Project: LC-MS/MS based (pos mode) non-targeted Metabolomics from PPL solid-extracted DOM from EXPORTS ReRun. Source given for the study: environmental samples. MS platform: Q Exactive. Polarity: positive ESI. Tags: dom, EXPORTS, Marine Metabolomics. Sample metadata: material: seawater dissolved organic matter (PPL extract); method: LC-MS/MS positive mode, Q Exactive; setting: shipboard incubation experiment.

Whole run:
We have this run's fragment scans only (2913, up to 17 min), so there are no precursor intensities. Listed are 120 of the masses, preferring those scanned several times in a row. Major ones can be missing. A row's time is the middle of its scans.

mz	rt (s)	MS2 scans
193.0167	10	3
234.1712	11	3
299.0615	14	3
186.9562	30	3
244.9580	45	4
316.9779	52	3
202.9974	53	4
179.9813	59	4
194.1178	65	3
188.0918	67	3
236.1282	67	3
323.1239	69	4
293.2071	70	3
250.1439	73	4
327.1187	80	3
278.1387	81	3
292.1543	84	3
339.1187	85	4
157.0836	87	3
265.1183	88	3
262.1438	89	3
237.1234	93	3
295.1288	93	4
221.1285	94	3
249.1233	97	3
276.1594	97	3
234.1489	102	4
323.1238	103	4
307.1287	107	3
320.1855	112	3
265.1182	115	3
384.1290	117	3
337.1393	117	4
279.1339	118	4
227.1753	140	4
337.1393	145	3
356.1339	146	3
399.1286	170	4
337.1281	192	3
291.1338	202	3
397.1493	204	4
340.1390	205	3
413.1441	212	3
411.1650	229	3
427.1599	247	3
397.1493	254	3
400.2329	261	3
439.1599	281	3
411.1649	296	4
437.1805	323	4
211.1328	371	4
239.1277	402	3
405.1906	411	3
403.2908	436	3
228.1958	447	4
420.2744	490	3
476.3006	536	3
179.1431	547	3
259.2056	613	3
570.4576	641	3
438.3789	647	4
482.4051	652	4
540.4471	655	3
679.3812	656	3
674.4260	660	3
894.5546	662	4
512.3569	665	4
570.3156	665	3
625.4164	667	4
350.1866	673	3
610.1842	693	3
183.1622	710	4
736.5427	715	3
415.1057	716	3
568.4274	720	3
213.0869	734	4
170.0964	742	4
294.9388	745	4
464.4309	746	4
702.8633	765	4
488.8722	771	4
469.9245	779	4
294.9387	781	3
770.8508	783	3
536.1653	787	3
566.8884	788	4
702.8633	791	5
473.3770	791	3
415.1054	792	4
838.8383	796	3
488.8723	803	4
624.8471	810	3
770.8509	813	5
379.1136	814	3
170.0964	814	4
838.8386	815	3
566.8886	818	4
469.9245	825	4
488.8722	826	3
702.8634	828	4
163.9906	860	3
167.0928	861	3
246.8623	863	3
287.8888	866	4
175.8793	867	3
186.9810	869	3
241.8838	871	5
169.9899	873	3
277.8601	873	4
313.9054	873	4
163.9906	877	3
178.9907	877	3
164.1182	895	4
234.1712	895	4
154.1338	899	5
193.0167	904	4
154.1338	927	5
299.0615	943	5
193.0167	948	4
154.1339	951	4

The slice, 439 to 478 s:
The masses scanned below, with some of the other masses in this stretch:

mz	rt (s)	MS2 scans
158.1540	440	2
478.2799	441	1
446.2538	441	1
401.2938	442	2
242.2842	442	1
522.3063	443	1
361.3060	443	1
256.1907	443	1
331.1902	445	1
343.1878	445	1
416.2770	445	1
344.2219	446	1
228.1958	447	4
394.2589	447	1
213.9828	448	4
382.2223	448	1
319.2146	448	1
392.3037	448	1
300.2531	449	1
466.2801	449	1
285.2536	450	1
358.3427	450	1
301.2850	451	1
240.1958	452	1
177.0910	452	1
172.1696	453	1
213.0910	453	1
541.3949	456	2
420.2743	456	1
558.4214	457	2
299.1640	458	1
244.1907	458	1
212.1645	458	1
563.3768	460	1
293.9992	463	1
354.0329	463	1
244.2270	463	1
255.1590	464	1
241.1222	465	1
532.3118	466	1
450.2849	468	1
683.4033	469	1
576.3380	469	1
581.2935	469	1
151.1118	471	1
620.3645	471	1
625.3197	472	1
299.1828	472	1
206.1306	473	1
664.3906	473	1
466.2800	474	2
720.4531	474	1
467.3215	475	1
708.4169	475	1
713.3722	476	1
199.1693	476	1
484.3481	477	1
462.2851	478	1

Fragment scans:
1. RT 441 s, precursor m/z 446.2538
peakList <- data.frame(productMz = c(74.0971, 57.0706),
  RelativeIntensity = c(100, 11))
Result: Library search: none. Candidate ion formulas, none certain: C25H36NO6+, score 0.43. Low-mass fragments fit 74.0971 C4H12N+.

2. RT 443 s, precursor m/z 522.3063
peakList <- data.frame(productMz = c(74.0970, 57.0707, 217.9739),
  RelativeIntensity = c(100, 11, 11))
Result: Best ion formula, uncertain: C28H44NO8+. Confidence 0.56.
Peak assignments: 57.0707: C4H9+ | 74.0970: C4H12N+

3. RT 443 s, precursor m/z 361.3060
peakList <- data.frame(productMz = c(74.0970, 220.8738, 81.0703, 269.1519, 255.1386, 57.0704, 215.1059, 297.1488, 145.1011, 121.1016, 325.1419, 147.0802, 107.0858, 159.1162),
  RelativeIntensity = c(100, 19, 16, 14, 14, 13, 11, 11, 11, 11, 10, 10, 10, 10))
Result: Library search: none. Candidate ion formulas, none certain: C19H41N2O4+, score 0.37. Low-mass fragments fit 145.1011 C11H13+, 121.1016 C9H13+, 107.0858 C8H11+, 81.0703 C6H9+, 74.0970 C4H12N+, 57.0704 C4H9+.

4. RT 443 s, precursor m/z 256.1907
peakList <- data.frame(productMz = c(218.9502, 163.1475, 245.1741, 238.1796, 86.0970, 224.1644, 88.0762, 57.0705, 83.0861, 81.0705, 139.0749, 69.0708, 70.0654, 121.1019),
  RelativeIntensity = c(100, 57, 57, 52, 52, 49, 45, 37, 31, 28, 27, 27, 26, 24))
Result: Best ion formula, uncertain: C14H26NO3+. Confidence 0.68.
Chance of each structure for C14H22O3 [M+NH4]+: 2-(5-methyl-2-propan-2-ylcyclohexyl)oxy-2H-furan-5-one, CC1CCC(C(C)C)C(OC2C=CC(=O)O2)C1, p=0.11 | not listed, p=0.89
Peak assignments: 57.0705: C4H9+ | 69.0708: C5H9+ | 70.0654: C4H8N+ | 81.0705: C6H9+ | 83.0861: C6H11+ | 86.0970: C5H12N+ | 88.0762: C4H10NO+ | 121.1019: C9H13+ | 139.0749: C8H11O2+ | 163.1475: C12H19+ loss of C2H7NO3 | 224.1644: C13H22NO2+ loss of CH4O

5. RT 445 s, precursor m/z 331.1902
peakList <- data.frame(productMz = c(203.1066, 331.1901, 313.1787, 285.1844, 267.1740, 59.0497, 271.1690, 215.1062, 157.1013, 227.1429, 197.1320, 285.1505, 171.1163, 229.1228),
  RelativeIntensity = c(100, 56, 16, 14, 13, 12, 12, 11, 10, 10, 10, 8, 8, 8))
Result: [M+H]+ of C20H26O4; probably 15-Hydroxy-7-oxodehydroabietic acid, CC(C)(O)c1ccc2c(c1)C(=O)CC1C(C)(C(=O)O)CCCC21C or a near isomer. Confidence 0.81.
Chance of each structure for C20H26O4 [M+H]+: 15-Hydroxy-7-oxodehydroabietic acid, CC(C)(O)c1ccc2c(c1)C(=O)CC1C(C)(C(=O)O)CCCC21C, p=0.50 | not listed, p=0.50
Peak assignments: 59.0497: C3H7O+ | 157.1013: C12H13+ | 171.1163: C13H15+ | 197.1320: C15H17+ | 203.1066: C13H15O2+ | 215.1062: C14H15O2+ | 227.1429: C16H19O+ | 229.1228: C15H17O2+ | 271.1690: C18H23O2+ loss of C2H4O2 | 331.1901: C20H27O4+ precursor

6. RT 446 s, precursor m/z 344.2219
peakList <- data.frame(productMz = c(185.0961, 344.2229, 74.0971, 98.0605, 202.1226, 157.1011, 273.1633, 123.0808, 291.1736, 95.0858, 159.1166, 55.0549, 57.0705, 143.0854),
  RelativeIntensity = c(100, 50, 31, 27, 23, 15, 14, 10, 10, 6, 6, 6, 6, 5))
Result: Best ion formula, uncertain: C21H30NO3+. Confidence 0.85.
Peak assignments: 55.0549: C4H7+ | 57.0705: C4H9+ | 74.0971: C4H12N+ | 95.0858: C7H11+ | 98.0605: C5H8NO+ | 123.0808: C8H11O+ | 143.0854: C11H11+ | 157.1011: C12H13+ | 159.1166: C12H15+ | 185.0961: C13H13O+ | 202.1226: C13H16NO+ | 344.2229: C21H30NO3+ precursor

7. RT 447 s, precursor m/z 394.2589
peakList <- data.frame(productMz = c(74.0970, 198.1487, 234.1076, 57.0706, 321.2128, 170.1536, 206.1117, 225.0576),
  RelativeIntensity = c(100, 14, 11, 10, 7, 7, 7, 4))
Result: Best ion formula, uncertain: C22H36NO5+. Confidence 0.69.
Peak assignments: 57.0706: C4H9+ | 74.0970: C4H12N+ | 170.1536: C10H20NO+ | 198.1487: C11H20NO2+

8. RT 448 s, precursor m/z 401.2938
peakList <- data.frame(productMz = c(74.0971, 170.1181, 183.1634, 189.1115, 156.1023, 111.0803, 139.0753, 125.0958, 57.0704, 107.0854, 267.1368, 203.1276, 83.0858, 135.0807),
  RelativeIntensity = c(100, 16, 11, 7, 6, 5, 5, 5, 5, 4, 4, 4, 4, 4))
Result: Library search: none. Formula: undetermined. Low-mass fragments fit 170.1181 C9H16NO2+, 156.1023 C8H14NO2+, 74.0971 C4H12N+.

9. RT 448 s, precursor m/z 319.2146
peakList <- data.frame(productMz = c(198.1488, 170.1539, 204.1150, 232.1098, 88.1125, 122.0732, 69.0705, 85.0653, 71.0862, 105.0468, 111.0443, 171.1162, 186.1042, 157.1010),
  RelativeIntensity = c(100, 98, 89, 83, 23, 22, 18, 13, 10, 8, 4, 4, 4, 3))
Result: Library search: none. Formula: undetermined. Low-mass fragments fit 170.1539 C10H20NO+, 88.1125 C5H14N+, 85.0653 C5H9O+, 71.0862 C5H11+.

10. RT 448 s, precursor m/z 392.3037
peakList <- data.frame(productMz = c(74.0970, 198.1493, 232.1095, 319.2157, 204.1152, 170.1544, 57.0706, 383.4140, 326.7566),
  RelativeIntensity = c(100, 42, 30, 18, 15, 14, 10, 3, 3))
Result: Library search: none. Formula: undetermined. Low-mass fragments fit 170.1544 C10H20NO+, 74.0970 C4H12N+.

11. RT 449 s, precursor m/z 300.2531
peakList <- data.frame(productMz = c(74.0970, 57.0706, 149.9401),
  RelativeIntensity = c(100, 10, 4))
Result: Composition C17H34NO3+; not identified further. Confidence 0.97.
Peak assignments: 57.0706: C4H9+ | 74.0970: C4H12N+

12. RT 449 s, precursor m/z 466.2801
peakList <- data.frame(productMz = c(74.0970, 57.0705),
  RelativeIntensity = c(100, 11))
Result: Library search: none. Candidate ion formulas, none certain: C25H40NO7+, score 0.35. Low-mass fragments fit 74.0970 C4H12N+.

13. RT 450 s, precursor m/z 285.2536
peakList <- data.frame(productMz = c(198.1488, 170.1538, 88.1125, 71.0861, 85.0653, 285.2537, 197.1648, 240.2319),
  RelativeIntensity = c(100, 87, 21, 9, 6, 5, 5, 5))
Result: Tentatively N,N'-dipentylhexanediamide, CCCCCNC(=O)CCCCC(=O)NCCCCC (C16H32N2O2, [M+H]+). Confidence 0.59. Likely class: Fatty Acyls.
Chance of each structure for C16H32N2O2 [M+H]+: N,N'-dipentylhexanediamide, CCCCCNC(=O)CCCCC(=O)NCCCCC, p=0.59 | N,N'-bis(3-methylbutyl)hexanediamide, CC(C)CCNC(=O)CCCCC(=O)NCCC(C)C, p=0.06 | not listed, p=0.35
Peak assignments: 71.0861: C5H11+ | 85.0653: C5H9O+ | 88.1125: C5H14N+ | 170.1538: C10H20NO+ | 197.1648: C11H21N2O+ loss of C5H12O | 198.1488: C11H20NO2+ loss of C5H13N | 240.2319: C15H30NO+ loss of CH3NO | 285.2537: C16H33N2O2+ precursor

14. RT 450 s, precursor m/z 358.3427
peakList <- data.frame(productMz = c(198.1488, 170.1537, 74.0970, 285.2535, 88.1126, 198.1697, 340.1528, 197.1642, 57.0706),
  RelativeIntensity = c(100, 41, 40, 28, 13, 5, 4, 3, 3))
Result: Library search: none. Formula: undetermined. Low-mass fragments fit 88.1126 C5H14N+, 74.0970 C4H12N+.

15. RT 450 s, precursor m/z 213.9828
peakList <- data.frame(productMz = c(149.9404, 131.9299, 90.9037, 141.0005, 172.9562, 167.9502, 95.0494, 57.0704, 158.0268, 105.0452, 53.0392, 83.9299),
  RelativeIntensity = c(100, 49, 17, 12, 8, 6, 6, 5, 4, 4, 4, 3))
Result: Likely inorganic or metal-containing ion. A better scan would help confirm this. Confidence 0.78.

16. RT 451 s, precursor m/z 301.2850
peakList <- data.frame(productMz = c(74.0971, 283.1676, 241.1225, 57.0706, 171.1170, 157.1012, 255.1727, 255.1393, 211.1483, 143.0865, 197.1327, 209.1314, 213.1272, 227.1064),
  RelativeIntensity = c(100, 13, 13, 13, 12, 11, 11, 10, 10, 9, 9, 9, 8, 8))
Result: Best ion formula, uncertain: C17H37N2O2+. A better scan would help confirm this. Confidence 0.84.
Peak assignments: 57.0706: C4H9+ | 74.0971: C4H12N+

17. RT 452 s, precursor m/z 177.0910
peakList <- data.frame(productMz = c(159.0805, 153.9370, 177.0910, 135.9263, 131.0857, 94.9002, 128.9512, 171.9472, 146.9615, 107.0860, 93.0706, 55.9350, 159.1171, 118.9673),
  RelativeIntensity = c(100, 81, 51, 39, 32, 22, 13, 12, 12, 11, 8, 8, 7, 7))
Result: Likely formula C11H12O2 ([M+H]+, ion C11H13O2+).

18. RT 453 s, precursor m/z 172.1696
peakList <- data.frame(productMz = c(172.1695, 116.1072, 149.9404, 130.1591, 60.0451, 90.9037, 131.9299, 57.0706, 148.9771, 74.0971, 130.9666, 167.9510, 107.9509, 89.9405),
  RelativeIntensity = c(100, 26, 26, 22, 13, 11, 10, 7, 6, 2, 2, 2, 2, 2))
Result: Tentatively N,N-Dibutylacetamide, CCCCN(CCCC)C(C)=O (C10H21NO, [M+H]+). Confidence 0.64.
Chance of each structure for C10H21NO [M+H]+: N,N-Dibutylacetamide, CCCCN(CCCC)C(C)=O, p=0.64 | not listed, p=0.36
Peak assignments: 57.0706: C4H9+ | 60.0451: C2H6NO+ | 74.0971: C4H12N+ loss of C6H10O | 116.1072: C6H14NO+ loss of C4H8 | 130.1591: C8H20N+ loss of C2H2O | 172.1695: C10H22NO+ precursor

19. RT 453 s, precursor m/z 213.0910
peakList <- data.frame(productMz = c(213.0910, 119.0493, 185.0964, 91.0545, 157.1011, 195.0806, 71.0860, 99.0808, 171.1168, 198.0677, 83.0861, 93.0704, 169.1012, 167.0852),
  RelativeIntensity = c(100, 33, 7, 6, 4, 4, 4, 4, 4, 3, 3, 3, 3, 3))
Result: Composition C14H13O2+; not identified further. Confidence 1.00.
Peak assignments: 91.0545: C7H7+ | 93.0704: C7H9+ | 119.0493: C8H7O+ loss of C6H6O | 157.1011: C12H13+ loss of C2O2 | 167.0852: C13H11+ loss of CH2O2 | 169.1012: C13H13+ loss of CO2 | 185.0964: C13H13O+ loss of CO | 195.0806: C14H11O+ loss of H2O | 198.0677: C13H10O2+• | 213.0910: C14H13O2+ precursor

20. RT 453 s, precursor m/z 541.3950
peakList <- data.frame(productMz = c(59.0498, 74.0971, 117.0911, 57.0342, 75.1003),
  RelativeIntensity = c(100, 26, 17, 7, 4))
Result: [M+H]+ of C27H56O10, probably PPG (9), CC(O)COC(C)COC(C)COC(C)COC(C)COC(C)COC(C)COC(C)COC(C)CO. Confidence 0.72. Likely class: Organooxygen compounds.
Chance of each structure for C27H56O10 [M+H]+: PPG (9), CC(O)COC(C)COC(C)COC(C)COC(C)COC(C)COC(C)COC(C)COC(C)CO, p=0.72 | not listed, p=0.28
Peak assignments: 57.0342: C3H5O+ | 59.0498: C3H7O+ | 117.0911: C6H13O2+

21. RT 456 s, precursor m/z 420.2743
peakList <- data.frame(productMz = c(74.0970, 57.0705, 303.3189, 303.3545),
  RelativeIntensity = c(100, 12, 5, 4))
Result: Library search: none. Candidate ion formulas, none certain: C24H38NO5+, score 0.75. Low-mass fragments fit 74.0970 C4H12N+.

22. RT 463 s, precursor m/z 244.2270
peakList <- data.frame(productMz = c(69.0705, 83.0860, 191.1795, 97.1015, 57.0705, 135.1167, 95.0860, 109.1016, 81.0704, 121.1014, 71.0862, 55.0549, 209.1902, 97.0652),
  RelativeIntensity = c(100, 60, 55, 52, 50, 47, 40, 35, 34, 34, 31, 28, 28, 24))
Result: Composition C14H30NO2+; not identified further. Confidence 1.00.
Peak assignments: 55.0549: C4H7+ | 57.0705: C4H9+ | 69.0705: C5H9+ | 71.0862: C5H11+ | 81.0704: C6H9+ | 83.0860: C6H11+ | 95.0860: C7H11+ | 97.0652: C6H9O+ | 97.1015: C7H13+ | 109.1016: C8H13+ | 121.1014: C9H13+ | 191.1795: C14H23+ loss of 2 H2O + NH3 | 209.1902: C14H25O+ loss of H2O + NH3

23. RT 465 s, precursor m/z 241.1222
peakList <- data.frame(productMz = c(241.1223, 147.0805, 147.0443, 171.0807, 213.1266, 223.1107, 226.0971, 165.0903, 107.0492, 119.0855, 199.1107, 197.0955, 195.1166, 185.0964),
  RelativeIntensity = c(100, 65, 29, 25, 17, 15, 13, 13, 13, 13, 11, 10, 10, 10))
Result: Composition C16H17O2+; not identified further. Confidence 0.99.
Peak assignments: 107.0492: C7H7O+ | 119.0855: C9H11+ | 147.0443: C9H7O2+ loss of C7H10 | 147.0805: C10H11O+ loss of C6H6O | 171.0807: C12H11O+ loss of C4H6O | 185.0964: C13H13O+ loss of C3H4O | 195.1166: C15H15+ loss of CH2O2 | 241.1223: C16H17O2+ precursor

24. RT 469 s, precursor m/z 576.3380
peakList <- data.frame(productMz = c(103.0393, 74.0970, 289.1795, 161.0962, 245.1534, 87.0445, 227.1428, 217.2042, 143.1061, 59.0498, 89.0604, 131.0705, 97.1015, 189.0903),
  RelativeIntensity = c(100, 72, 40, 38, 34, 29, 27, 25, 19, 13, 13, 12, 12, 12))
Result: Composition C28H50NO11+; not identified further. Confidence 0.95.
Peak assignments: 59.0498: C3H7O+ | 87.0445: C4H7O2+ | 89.0604: C4H9O2+ | 97.1015: C7H13+ | 103.0393: C4H7O3+ | 131.0705: C6H11O3+ | 143.1061: C8H15O2+ | 161.0962: C11H13O+ | 227.1428: C16H19O+ | 245.1534: C16H21O2+

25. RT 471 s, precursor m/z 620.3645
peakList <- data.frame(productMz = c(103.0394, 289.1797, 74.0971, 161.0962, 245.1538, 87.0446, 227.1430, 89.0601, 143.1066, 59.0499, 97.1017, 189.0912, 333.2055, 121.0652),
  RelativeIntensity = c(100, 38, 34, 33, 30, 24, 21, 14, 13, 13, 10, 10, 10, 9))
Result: Composition C30H54NO12+; not identified further. Confidence 0.99.
Peak assignments: 59.0499: C3H7O+ | 87.0446: C4H7O2+ | 89.0601: C4H9O2+ | 97.1017: C7H13+ | 103.0394: C4H7O3+ | 121.0652: C8H9O+ | 143.1066: C8H15O2+ | 161.0962: C11H13O+ | 189.0912: C12H13O2+ | 227.1430: C16H19O+ | 245.1538: C16H21O2+ | 289.1797: C18H25O3+

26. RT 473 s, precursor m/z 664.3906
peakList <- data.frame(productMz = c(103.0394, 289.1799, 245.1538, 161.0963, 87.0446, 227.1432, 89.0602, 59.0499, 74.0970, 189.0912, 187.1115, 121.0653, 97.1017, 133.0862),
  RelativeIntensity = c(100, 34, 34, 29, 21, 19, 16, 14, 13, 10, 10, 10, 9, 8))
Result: Likely formula C32H54O13 ([M+NH4]+, ion C32H58NO13+). Confidence 0.96.
Peak assignments: 59.0499: C3H7O+ | 87.0446: C4H7O2+ | 89.0602: C4H9O2+ | 97.1017: C7H13+ | 103.0394: C4H7O3+ | 121.0653: C8H9O+ | 133.0862: C6H13O3+ | 161.0963: C11H13O+ | 187.1115: C13H15O+ | 189.0912: C12H13O2+ | 227.1432: C16H19O+ | 245.1538: C16H21O2+ | 289.1799: C18H25O3+

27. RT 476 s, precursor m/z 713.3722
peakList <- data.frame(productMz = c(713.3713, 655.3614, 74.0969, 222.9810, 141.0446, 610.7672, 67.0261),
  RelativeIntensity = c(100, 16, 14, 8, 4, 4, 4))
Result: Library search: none. Formula: undetermined. Low-mass fragments fit 141.0446 C9H5N2+, 74.0969 C4H12N+.

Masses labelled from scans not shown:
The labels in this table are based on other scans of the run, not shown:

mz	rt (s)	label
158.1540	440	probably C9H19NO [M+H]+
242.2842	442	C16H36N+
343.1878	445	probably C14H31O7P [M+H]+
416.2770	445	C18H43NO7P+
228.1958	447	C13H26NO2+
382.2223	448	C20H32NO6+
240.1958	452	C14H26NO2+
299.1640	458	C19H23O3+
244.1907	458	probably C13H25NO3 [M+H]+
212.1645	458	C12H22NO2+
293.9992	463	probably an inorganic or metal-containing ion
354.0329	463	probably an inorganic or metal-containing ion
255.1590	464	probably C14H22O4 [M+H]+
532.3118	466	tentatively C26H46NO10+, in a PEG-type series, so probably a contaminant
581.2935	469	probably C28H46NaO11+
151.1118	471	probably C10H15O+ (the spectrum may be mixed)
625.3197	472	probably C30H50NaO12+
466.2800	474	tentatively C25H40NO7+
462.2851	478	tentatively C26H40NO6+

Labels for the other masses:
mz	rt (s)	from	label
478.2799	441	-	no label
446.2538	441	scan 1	no label
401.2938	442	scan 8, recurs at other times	no label (perhaps background, or a peak's tail)
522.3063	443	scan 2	tentatively C28H44NO8+
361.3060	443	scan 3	no label
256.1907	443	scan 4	tentatively C14H26NO3+
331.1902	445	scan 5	likely 15-Hydroxy-7-oxodehydroabietic acid or an isomer, C20H26O4 [M+H]+
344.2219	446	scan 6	tentatively C21H30NO3+
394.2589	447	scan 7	tentatively C22H36NO5+
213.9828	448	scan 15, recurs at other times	probably an inorganic or metal-containing ion (perhaps background, or a peak's tail)
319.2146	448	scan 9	no label
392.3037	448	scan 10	no label
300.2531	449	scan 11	C17H34NO3+
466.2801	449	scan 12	no label
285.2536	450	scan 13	tentatively N,N'-dipentylhexanediamide, C16H32N2O2 [M+H]+, usually a lab contaminant
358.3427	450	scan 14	no label
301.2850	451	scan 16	tentatively C17H37N2O2+
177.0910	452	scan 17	probably C11H12O2 [M+H]+
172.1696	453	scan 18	tentatively N,N-Dibutylacetamide, C10H21NO [M+H]+, usually a lab contaminant
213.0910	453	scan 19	C14H13O2+
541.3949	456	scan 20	likely PPG (9), C27H56O10 [M+H]+, usually a lab contaminant
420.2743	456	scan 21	no label
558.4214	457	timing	probably [M+NH4]+ of the molecule that gives 541.3949 (likely PPG (9)), usually a lab contaminant
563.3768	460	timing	probably [M+Na]+ of the molecule that gives 541.3949 (likely PPG (9)), usually a lab contaminant
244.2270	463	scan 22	C14H30NO2+
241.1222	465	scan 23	C16H17O2+
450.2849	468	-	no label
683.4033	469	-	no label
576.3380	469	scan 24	C28H50NO11+, in a PEG-type series, so probably a contaminant
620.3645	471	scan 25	C30H54NO12+, in a PEG-type series, so probably a contaminant
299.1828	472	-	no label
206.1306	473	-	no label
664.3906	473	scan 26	probably C32H54O13 [M+NH4]+, in a PEG-type series, so probably a contaminant
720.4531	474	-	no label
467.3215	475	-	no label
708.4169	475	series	likely a PEG-type polymer or detergent, one of a series with steps of C2H4O
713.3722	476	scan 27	no label
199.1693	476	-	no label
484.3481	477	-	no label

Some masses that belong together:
- At 456 s, 3 masses probably come from one molecule, likely PPG (9) (C27H56O10), usually a lab contaminant: 541.3949 [M+H]+, 563.3768 [M+Na]+ and 558.4214 [M+NH4]+.